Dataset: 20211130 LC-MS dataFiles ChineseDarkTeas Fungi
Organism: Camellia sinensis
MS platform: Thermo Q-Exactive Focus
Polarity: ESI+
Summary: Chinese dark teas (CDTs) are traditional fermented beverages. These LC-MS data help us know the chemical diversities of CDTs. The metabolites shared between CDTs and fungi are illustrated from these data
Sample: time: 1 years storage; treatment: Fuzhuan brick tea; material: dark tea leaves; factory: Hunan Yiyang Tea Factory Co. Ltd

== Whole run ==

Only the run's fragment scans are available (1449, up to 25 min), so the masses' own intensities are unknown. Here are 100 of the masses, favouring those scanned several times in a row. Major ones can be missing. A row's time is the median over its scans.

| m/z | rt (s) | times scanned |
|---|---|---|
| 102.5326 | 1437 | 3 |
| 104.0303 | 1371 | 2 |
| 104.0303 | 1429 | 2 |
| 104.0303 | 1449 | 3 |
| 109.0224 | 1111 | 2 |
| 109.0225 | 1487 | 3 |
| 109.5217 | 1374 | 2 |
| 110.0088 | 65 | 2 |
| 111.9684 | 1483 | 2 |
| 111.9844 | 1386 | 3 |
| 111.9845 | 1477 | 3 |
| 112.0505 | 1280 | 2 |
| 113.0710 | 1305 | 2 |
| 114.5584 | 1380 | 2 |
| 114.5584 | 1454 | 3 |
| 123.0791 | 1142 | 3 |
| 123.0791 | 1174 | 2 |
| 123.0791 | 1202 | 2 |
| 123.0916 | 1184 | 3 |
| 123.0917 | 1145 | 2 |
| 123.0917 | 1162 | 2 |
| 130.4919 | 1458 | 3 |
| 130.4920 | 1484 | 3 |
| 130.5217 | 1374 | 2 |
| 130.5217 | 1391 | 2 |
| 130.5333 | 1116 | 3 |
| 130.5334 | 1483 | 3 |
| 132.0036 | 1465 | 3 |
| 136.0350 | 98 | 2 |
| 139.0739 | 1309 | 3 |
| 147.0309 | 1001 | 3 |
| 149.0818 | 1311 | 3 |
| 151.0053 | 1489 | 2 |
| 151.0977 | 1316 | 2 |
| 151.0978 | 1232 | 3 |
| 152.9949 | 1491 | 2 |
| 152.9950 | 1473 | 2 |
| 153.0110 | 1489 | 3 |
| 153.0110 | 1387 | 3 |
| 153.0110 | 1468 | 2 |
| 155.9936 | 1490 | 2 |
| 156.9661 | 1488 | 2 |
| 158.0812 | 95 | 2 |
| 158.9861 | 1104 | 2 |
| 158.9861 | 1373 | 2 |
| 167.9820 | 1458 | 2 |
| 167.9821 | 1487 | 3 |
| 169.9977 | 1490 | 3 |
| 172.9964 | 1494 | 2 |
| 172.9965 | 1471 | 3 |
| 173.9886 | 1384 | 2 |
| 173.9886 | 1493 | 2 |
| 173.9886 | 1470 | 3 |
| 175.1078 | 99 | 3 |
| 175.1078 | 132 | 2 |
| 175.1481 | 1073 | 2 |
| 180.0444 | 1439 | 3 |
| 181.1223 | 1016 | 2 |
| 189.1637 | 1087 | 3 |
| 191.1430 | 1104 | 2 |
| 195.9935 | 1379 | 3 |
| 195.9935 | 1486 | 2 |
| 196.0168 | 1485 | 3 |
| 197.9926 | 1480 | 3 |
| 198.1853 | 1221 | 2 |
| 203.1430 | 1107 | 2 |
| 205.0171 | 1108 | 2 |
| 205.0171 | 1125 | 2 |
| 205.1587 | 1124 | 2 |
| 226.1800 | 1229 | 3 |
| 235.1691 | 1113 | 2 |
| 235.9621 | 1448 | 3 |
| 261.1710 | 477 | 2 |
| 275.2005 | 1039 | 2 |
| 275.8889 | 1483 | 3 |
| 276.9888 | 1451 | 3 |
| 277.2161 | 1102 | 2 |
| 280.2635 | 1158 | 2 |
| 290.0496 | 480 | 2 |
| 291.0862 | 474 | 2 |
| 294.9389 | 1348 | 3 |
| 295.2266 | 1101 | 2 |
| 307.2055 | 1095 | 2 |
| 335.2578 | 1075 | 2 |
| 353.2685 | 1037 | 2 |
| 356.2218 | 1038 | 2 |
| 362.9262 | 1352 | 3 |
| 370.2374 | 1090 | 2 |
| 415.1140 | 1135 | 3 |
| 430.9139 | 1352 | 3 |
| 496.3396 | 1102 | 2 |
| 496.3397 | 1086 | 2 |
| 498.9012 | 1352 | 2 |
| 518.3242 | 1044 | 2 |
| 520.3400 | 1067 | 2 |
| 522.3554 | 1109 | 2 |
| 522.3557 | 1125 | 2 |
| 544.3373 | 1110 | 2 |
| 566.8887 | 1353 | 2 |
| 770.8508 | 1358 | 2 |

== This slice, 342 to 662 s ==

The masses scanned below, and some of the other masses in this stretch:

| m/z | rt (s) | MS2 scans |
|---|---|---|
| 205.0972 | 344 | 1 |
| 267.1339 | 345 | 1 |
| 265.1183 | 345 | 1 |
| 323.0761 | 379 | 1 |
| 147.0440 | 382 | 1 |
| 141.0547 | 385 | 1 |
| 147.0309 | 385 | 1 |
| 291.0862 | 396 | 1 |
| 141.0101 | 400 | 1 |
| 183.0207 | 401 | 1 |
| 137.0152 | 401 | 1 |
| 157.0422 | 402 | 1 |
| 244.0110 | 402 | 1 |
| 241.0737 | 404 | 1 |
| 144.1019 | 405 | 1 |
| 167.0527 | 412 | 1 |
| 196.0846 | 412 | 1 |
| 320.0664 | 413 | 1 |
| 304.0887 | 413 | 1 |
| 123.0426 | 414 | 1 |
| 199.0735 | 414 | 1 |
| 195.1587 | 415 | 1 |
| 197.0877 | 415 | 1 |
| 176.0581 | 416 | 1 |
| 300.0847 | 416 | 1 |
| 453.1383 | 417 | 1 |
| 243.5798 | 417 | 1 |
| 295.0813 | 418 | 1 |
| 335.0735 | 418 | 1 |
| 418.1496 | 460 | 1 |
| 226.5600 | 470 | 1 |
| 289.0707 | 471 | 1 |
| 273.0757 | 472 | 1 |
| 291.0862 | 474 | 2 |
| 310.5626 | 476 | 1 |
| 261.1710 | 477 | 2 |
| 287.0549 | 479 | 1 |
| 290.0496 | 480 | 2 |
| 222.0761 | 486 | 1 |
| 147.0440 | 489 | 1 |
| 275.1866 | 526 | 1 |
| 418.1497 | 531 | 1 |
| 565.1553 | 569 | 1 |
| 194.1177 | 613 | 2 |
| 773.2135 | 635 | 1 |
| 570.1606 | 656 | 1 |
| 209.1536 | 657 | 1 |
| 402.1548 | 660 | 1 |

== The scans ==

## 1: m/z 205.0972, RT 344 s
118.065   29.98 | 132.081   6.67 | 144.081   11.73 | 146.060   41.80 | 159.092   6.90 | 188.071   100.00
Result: Neutral formula C11H12N2O2 ([M+H]+); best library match Tryptophan, SMILES O=C(O)C(N)Cc1c[nH]c2ccccc12. The spectrum does not separate it from O=C(O)CNCc1c[nH]c2ccccc12.
Assigned peaks:
- 118.065 = C8H8N+ (C3H5NO2 lost)
- 132.081 = C9H10N+ (C2H3NO2 lost)
- 144.081 = C10H10N+ (CH3NO2 lost)
- 146.060 = C9H8NO+ (C2H5NO lost)
- 159.092 = C10H11N2+ (CH2O2 lost)
- 188.071 = C11H10NO2+ (NH3 lost)

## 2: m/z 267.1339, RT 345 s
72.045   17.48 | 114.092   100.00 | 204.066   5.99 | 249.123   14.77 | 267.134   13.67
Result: C13H19N2O4+; most likely C13H18N2O4 as [M+H]+. No structure assigned. Estimated probability 1.00.
Assigned peaks:
- 72.045 = C3H6NO+
- 114.092 = C6H12NO+
- 204.066 = C11H10NO3+
- 249.123 = C13H17N2O3+ (H2O lost)
- 267.134 = precursor

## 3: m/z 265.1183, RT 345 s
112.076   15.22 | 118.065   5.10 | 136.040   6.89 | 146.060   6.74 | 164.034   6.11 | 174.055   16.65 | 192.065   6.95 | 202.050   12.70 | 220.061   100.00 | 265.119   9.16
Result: C13H17N2O4+; most likely C13H16N2O4 as [M+H]+. No structure assigned. Estimated probability 0.97. Likely class: Benzene and substituted derivatives.
Assigned peaks:
- 112.076 = C6H10NO+
- 118.065 = C8H8N+
- 136.040 = C7H6NO2+
- 146.060 = C9H8NO+
- 164.034 = C8H6NO3+
- 174.055 = C10H8NO2+ (C3H9NO2 lost)
- 192.065 = C10H10NO3+ (C3H7NO lost)
- 202.050 = C11H8NO3+
- 220.061 = C11H10NO4+ (C2H7N lost)
- 265.119 = precursor

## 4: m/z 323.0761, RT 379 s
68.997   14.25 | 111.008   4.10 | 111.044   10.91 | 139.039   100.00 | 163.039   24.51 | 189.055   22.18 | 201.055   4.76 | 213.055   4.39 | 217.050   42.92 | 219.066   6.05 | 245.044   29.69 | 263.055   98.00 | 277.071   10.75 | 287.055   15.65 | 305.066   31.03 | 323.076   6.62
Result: C15H15O8+; most likely C15H14O8 as [M+H]+. No structure assigned. Estimated probability 0.99.
Possible structures for C15H14O8 [M+H]+ (probability):
- O=C(O)CC1OC(=O)C=C1C1Oc2cc(O)cc(O)c2CC1O (21%)
- O=C(O)CC12OC(=O)CC1OC1Cc3c(O)cc(O)cc3OC12 (10%)
- O=C1C=C(C2Oc3cc(O)cc(O)c3CC2O)CC(C(=O)O)O1 (4%)
- other (65%)
Assigned peaks:
- 68.997 = C3HO2+
- 111.008 = C5H3O3+
- 111.044 = C6H7O2+
- 139.039 = C7H7O3+
- 163.039 = C9H7O3+
- 189.055 = C11H9O3+
- 201.055 = C12H9O3+
- 213.055 = C13H9O3+
- 217.050 = C12H9O4+
- 219.066 = C12H11O4+
- 263.055 = C13H11O6+ (C2H4O2 lost)
- 277.071 = C14H13O6+ (CH2O2 lost)
- 287.055 = C15H11O6+ (2 H2O lost)
- 305.066 = C15H13O7+ (H2O lost)
- 323.076 = precursor

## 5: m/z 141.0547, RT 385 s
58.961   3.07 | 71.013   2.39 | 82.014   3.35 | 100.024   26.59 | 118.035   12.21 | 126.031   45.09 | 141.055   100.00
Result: Ion formula C7H9O3+; adduct and structure open. Estimated probability 1.00. Likely class: Pyrans.
Assigned peaks:
- 71.013 = C3H3O2+ (C4H6O lost)
- 126.031 = C6H6O3+•
- 141.055 = precursor

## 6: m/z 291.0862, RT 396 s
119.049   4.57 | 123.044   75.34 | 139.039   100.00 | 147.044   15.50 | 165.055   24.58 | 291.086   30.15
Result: epicatechin, C15H14O6, [M+H]+, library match (level 2). SMILES Oc1cc(O)c2c(c1)OC(c1ccc(O)c(O)c1)C(O)C2 Alternative with the same formula: 3`,4,4`,5,7-Pentahydroxyflavan (Oc1cc(O)c2c(c1)OC(c1ccc(O)c(O)c1)CC2O).
Assigned peaks:
- 119.049 = C8H7O+
- 123.044 = C7H7O2+
- 139.039 = C7H7O3+
- 147.044 = C9H7O2+
- 165.055 = C9H9O3+
- 291.086 = precursor

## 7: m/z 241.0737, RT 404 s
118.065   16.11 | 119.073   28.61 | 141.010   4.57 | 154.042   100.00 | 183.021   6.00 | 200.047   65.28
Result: Ion formula C11H14ClN2O2+; adduct and structure open. Estimated probability 0.99. Likely class: Carboxylic acids and derivatives.
Assigned peaks:
- 118.065 = C8H8N+
- 119.073 = C8H9N+•
- 141.010 = C7H6ClO+
- 154.042 = C8H9ClN+ (C3H5NO2 lost)
- 183.021 = C9H8ClO2+ (C2H6N2 lost)
- 200.047 = C9H11ClNO2+ (C2H3N lost)

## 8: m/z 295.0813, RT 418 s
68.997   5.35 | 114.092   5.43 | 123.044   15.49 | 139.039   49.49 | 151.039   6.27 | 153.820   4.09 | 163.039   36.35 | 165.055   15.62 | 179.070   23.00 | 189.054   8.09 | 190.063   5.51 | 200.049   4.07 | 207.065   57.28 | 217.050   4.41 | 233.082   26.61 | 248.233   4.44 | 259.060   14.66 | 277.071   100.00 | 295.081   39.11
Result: C14H15O7+; most likely C14H14O7 as [M+H]+. No structure assigned. Estimated probability 0.91.
Assigned peaks:
- 68.997 = C3HO2+
- 123.044 = C7H7O2+
- 139.039 = C7H7O3+
- 151.039 = C8H7O3+
- 163.039 = C9H7O3+
- 165.055 = C9H9O3+
- 179.070 = C10H11O3+
- 207.065 = C11H11O4+ (C3H4O3 lost)
- 217.050 = C12H9O4+ (C2H6O3 lost)
- 233.082 = C13H13O4+ (CH2O3 lost)
- 259.060 = C14H11O5+ (2 H2O lost)
- 277.071 = C14H13O6+ (H2O lost)
- 295.081 = precursor

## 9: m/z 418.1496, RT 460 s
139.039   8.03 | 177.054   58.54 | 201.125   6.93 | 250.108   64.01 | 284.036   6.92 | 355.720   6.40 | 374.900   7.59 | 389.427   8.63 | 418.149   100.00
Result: CCN1C(=O)CCC1c1c(O)cc(O)c2c1OC(c1cc(O)c(O)c(O)c1)C(O)C2 or a close isomer (C21H23NO8, [M+H]+). Estimated probability 0.92. Likely class: Flavonoids.
Possible structures for C21H23NO8 [M+H]+ (probability):
- CCN1C(=O)CCC1c1c(O)cc(O)c2c1OC(c1cc(O)c(O)c(O)c1)C(O)C2 (22%)
- other (78%)
Assigned peaks:
- 139.039 = C7H7O3+
- 177.054 = C10H9O3+
- 250.108 = C13H16NO4+
- 418.149 = precursor

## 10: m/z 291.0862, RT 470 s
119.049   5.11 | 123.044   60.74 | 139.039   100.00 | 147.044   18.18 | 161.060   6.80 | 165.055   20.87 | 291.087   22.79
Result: [M+H]+, C15H14O6, Oc1cc(O)c2c(c1)OC(c1ccc(O)c(O)c1)C(O)C2, epicatechin [level 2] Ambiguous: 3`,4,4`,5,7-Pentahydroxyflavan (Oc1cc(O)c2c(c1)OC(c1ccc(O)c(O)c1)CC2O) fits too.
Assigned peaks:
- 119.049 = C8H7O+
- 123.044 = C7H7O2+
- 139.039 = C7H7O3+
- 147.044 = C9H7O2+
- 161.060 = C10H9O2+
- 165.055 = C9H9O3+
- 291.087 = precursor

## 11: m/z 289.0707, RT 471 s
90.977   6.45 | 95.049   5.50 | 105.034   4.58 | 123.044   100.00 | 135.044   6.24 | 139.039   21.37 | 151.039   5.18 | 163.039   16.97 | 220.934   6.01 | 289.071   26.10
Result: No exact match. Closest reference: 3`,4,4`,5,7-Pentahydroxyflavan, Oc1cc(O)c2c(c1)OC(c1ccc(O)c(O)c1)CC2O ([M+H]+ 291.0863), shifted by -2.0157 (-H2). Formula C15H12O6, [M+H]+. The scaffold is a hypothesis.
Assigned peaks:
- 95.049 = C6H7O+
- 123.044 = C7H7O2+
- 135.044 = C8H7O2+
- 139.039 = C7H7O3+
- 151.039 = C8H7O3+
- 163.039 = C9H7O3+
- 289.071 = precursor

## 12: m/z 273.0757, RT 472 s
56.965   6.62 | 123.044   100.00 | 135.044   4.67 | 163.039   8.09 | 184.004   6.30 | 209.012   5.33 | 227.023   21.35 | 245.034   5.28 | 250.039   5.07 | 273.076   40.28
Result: Elutes with scan 10, and together they fit one molecule, C15H14O6, as [M+H]+ there and [M+H-H2O]+ here. So this ion is probably C15H13O5+.
Assigned peaks:
- 123.044 = C7H7O2+
- 135.044 = C8H7O2+
- 163.039 = C9H7O3+
- 273.076 = precursor

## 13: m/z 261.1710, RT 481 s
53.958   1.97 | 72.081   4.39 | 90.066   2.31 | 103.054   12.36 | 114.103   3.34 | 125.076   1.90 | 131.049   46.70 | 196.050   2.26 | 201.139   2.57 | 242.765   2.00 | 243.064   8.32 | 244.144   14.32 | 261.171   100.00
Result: C14H21N4O+; most likely C14H20N4O as [M+H]+. No structure assigned. Estimated probability 0.97. Likely class: Cinnamic acids and derivatives.
Possible structures for C14H20N4O [M+H]+ (probability):
- N-[4-(diaminomethylideneamino)butyl]-3-phenylprop-2-enamide, N=C(N)NCCCCNC(=O)C=Cc1ccccc1 (in silico) (23%)
- other (77%)
Assigned peaks:
- 72.081 = C4H10N+
- 103.054 = C8H7+
- 114.103 = C5H12N3+
- 131.049 = C9H7O+
- 201.139 = C13H17N2+ (CH4N2O lost)
- 244.144 = C14H18N3O+ (NH3 lost)
- 261.171 = precursor

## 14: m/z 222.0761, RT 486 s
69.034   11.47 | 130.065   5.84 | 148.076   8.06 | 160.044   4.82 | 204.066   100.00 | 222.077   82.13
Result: C11H12NO4+; most likely C11H11NO4 as [M+H]+. No structure assigned. Estimated probability 0.95.
Possible structures for C11H11NO4 [M+H]+ (probability):
- 2-hydroxy-5-(2-methylprop-2-enoylamino)benzoic acid, C=C(C)C(=O)Nc1ccc(O)c(C(=O)O)c1 (16%)
- O=C1CCCNc2cc(C(=O)O)ccc2O1 (5%)
- 5-[[(E)-but-2-enoyl]amino]-2-hydroxybenzoic acid, CC=CC(=O)Nc1ccc(O)c(C(=O)O)c1 (4%)
- other (75%)
Assigned peaks:
- 69.034 = C4H5O+
- 130.065 = C9H8N+ (C2H4O4 lost)
- 148.076 = C9H10NO+ (C2H2O3 lost)
- 204.066 = C11H10NO3+ (H2O lost)
- 222.077 = precursor

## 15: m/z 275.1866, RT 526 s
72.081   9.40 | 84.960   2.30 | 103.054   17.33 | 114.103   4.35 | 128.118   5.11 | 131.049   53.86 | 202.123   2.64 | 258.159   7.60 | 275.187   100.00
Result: C15H23N4O+; most likely C15H22N4O as [M+H]+. No structure assigned. Estimated probability 0.99. Likely class: Cinnamic acids and derivatives.
Possible structures for C15H22N4O [M+H]+ (probability):
- CNC(=N)NCCCCNC(=O)C=Cc1ccccc1 (in silico) (18%)
- other (82%)
Assigned peaks:
- 72.081 = C4H10N+
- 103.054 = C8H7+
- 114.103 = C5H12N3+
- 128.118 = C6H14N3+
- 131.049 = C9H7O+
- 202.123 = C13H16NO+ (C2H7N3 lost)
- 275.187 = precursor

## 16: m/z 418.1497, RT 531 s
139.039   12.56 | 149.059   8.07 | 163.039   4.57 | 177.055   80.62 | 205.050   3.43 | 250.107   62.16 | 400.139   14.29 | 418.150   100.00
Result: Tentative: N-ethyl-2-pyrrolidinone substituted flavan-3-ols (three hydroxy groups on B-ring) (C21H23NO8, [M+H]+), C1CC(=O)N(CC)C1c1c(O)cc(O)c2c1OC(c1cc(O)c(O)c(O)c1)C(O)C2, or a close isomer.
Assigned peaks:
- 139.039 = C7H7O3+
- 163.039 = C9H7O3+
- 177.055 = C10H9O3+
- 205.050 = C11H9O4+
- 250.107 = C13H16NO4+
- 418.150 = precursor

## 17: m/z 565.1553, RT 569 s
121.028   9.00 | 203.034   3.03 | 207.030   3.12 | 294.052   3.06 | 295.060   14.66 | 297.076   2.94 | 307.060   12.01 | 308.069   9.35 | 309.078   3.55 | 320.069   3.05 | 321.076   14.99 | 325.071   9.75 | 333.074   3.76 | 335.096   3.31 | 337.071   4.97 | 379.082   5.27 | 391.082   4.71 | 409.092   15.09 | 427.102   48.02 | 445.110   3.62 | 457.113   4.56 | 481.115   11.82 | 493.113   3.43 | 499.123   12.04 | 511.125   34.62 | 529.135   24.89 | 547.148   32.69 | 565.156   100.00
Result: Isoschaftoside, O=c1cc(-c2ccc(O)cc2)oc2c(C3OC(CO)C(O)C(O)C3O)c(O)c(C3OCC(O)C(O)C3O)c(O)c12 or a close isomer (C26H28O14, [M+H]+). Estimated probability 0.99. Likely class: Flavonoids.
Assigned peaks:
- 121.028 = C7H5O2+
- 203.034 = C11H7O4+
- 295.060 = C17H11O5+
- 297.076 = C17H13O5+
- 307.060 = C18H11O5+
- 308.069 = C18H12O5+•
- 321.076 = C19H13O5+
- 325.071 = C18H13O6+
- 337.071 = C19H13O6+
- 427.102 = C22H19O9+
- 457.113 = C23H21O10+
- 481.115 = C25H21O10+
- 493.113 = C26H21O10+
- 499.123 = C25H23O11+
- 511.125 = C26H23O11+ (3 H2O lost)
- 529.135 = C26H25O12+ (2 H2O lost)
- 565.156 = precursor

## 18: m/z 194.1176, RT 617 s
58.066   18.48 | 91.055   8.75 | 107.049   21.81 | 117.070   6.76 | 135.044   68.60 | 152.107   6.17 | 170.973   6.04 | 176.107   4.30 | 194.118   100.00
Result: C11H16NO2+; most likely C11H16NO2 as [M]+. No structure assigned. Estimated probability 0.85.
Possible structures for C11H16NO2 [M]+ (probability):
- (4-carboxyphenyl)methyl-trimethylazanium, C[N+](C)(C)Cc1ccc(C(=O)O)cc1 (51%)
- (3-carboxyphenyl)methyl-trimethylazanium, C[N+](C)(C)Cc1cccc(C(=O)O)c1 (6%)
- other (43%)
Assigned peaks:
- 58.066 = C3H8N+
- 91.055 = C7H7+
- 107.049 = C7H7O+ (C4H9NO lost)
- 117.070 = C9H9+ (C2H7NO2 lost)
- 135.044 = C8H7O2+ (C3H9N lost)
- 152.107 = C9H14NO+ (C2H2O lost)
- 176.107 = C11H14NO+ (H2O lost)
- 194.118 = precursor

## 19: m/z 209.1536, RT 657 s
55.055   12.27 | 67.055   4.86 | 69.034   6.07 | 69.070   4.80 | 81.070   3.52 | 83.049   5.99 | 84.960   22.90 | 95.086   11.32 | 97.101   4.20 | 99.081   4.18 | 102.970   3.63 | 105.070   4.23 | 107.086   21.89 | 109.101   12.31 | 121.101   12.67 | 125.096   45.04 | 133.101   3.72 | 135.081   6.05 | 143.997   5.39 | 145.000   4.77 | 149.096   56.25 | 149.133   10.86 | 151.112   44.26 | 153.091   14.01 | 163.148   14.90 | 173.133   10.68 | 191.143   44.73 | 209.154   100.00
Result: Ion formula C13H21O2+; adduct and structure open. Estimated probability 1.00.
Possible structures for C13H20O2 [M+H]+ (probability):
- CC(=O)C=CC12OC1(C)CCCC2(C)C (19%)
- Theaspirone, CC1=CC(=O)CC(C)(C)C12CCC(C)O2 (3%)
- other (78%)
Assigned peaks:
- 55.055 = C4H7+
- 67.055 = C5H7+
- 69.034 = C4H5O+
- 69.070 = C5H9+
- 81.070 = C6H9+
- 83.049 = C5H7O+
- 95.086 = C7H11+
- 97.101 = C7H13+
- 99.081 = C6H11O+
- 105.070 = C8H9+
- 107.086 = C8H11+
- 109.101 = C8H13+
- 121.101 = C9H13+ (C4H8O2 lost)
- 125.096 = C8H13O+ (C5H8O lost)
- 133.101 = C10H13+ (C3H8O2 lost)
- 135.081 = C9H11O+ (C4H10O lost)
- 149.096 = C10H13O+ (C3H8O lost)
- 149.133 = C11H17+ (C2H4O2 lost)
- 151.112 = C10H15O+ (C3H6O lost)
- 153.091 = C9H13O2+ (C4H8 lost)
- 163.148 = C12H19+ (CH2O2 lost)
- 173.133 = C13H17+ (2 H2O lost)
- 191.143 = C13H19O+ (H2O lost)
- 209.154 = precursor

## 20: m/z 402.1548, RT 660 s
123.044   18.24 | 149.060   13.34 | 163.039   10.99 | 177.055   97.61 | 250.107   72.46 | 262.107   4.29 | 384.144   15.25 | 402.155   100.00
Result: C21H23NO7, [M+H]+: Puerins I-IV or an isomer (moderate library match). c1(O)cc(C2Oc3c(c(O)cc(O)c3C3CCC(=O)N3CC)CC2O)ccc1O. Class: Flavonoids.
Assigned peaks:
- 123.044 = C7H7O2+
- 163.039 = C9H7O3+
- 177.055 = C10H9O3+
- 250.107 = C13H16NO4+
- 262.107 = C14H16NO4+
- 384.144 = C21H22NO6+ (H2O lost)
- 402.155 = precursor

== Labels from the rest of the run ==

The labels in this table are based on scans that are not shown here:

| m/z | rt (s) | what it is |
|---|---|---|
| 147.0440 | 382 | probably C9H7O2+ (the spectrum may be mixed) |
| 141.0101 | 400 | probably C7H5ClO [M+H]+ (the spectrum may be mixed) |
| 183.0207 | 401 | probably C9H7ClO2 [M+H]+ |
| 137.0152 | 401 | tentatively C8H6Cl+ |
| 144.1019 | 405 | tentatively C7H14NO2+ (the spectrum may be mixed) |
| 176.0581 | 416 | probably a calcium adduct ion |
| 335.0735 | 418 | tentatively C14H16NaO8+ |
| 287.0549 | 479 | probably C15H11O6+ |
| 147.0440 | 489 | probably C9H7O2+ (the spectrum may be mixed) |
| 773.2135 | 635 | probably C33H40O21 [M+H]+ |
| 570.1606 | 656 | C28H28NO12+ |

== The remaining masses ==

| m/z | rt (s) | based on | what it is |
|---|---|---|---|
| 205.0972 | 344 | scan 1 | putatively Tryptophan or an isomer, C11H12N2O2 [M+H]+ |
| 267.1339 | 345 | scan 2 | probably C13H18N2O4 [M+H]+ |
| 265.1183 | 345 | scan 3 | probably C13H16N2O4 [M+H]+ |
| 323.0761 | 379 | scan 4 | probably C15H14O8 [M+H]+ |
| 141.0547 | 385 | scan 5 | C7H9O3+ |
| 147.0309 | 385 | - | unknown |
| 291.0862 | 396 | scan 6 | putatively epicatechin or an isomer, C15H14O6 [M+H]+ |
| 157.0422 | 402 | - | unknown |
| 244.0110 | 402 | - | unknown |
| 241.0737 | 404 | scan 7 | C11H14ClN2O2+ |
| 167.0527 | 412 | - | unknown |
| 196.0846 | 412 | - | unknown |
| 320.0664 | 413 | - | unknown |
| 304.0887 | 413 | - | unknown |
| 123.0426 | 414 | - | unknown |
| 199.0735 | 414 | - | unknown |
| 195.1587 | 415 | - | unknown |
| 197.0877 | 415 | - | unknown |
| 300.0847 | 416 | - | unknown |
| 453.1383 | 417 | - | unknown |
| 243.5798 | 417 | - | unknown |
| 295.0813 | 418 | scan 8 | probably C14H14O7 [M+H]+ |
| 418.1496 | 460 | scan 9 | CCN1C(=O)CCC1c1c(O)cc(O)c2c1OC(c1cc(O)c(O)c(O)c1)C(O)C2 or an isomer, C21H23NO8 [M+H]+ |
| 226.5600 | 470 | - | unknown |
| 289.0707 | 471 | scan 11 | probably C15H12O6 [M+H]+ |
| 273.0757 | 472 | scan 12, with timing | probably [M+H-H2O]+ of the molecule that gives 291.0862 (putatively epicatechin or an isomer) |
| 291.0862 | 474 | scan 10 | putatively epicatechin or an isomer, C15H14O6 [M+H]+ |
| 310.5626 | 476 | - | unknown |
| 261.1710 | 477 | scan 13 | probably C14H20N4O [M+H]+ |
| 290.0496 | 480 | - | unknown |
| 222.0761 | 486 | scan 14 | probably C11H11NO4 [M+H]+ |
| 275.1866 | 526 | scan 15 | probably C15H22N4O [M+H]+ |
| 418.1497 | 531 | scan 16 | tentatively N-ethyl-2-pyrrolidinone substituted flavan-3-ols (three hydroxy groups on B-ring) or an isomer, C21H23NO8 [M+H]+ |
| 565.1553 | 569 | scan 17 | Isoschaftoside or an isomer, C26H28O14 [M+H]+ |
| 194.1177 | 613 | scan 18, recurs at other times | probably C11H16NO2 [M]+ (perhaps background, or a peak's tail) |
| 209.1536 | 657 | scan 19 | C13H21O2+ |
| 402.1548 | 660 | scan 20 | tentatively Puerins I-IV or an isomer, C21H23NO7 [M+H]+ |

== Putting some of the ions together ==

- At 474 s, 2 masses probably come from one molecule, putatively epicatechin or an isomer (C15H14O6): 291.0862 [M+H]+ and 273.0757 [M+H-H2O]+.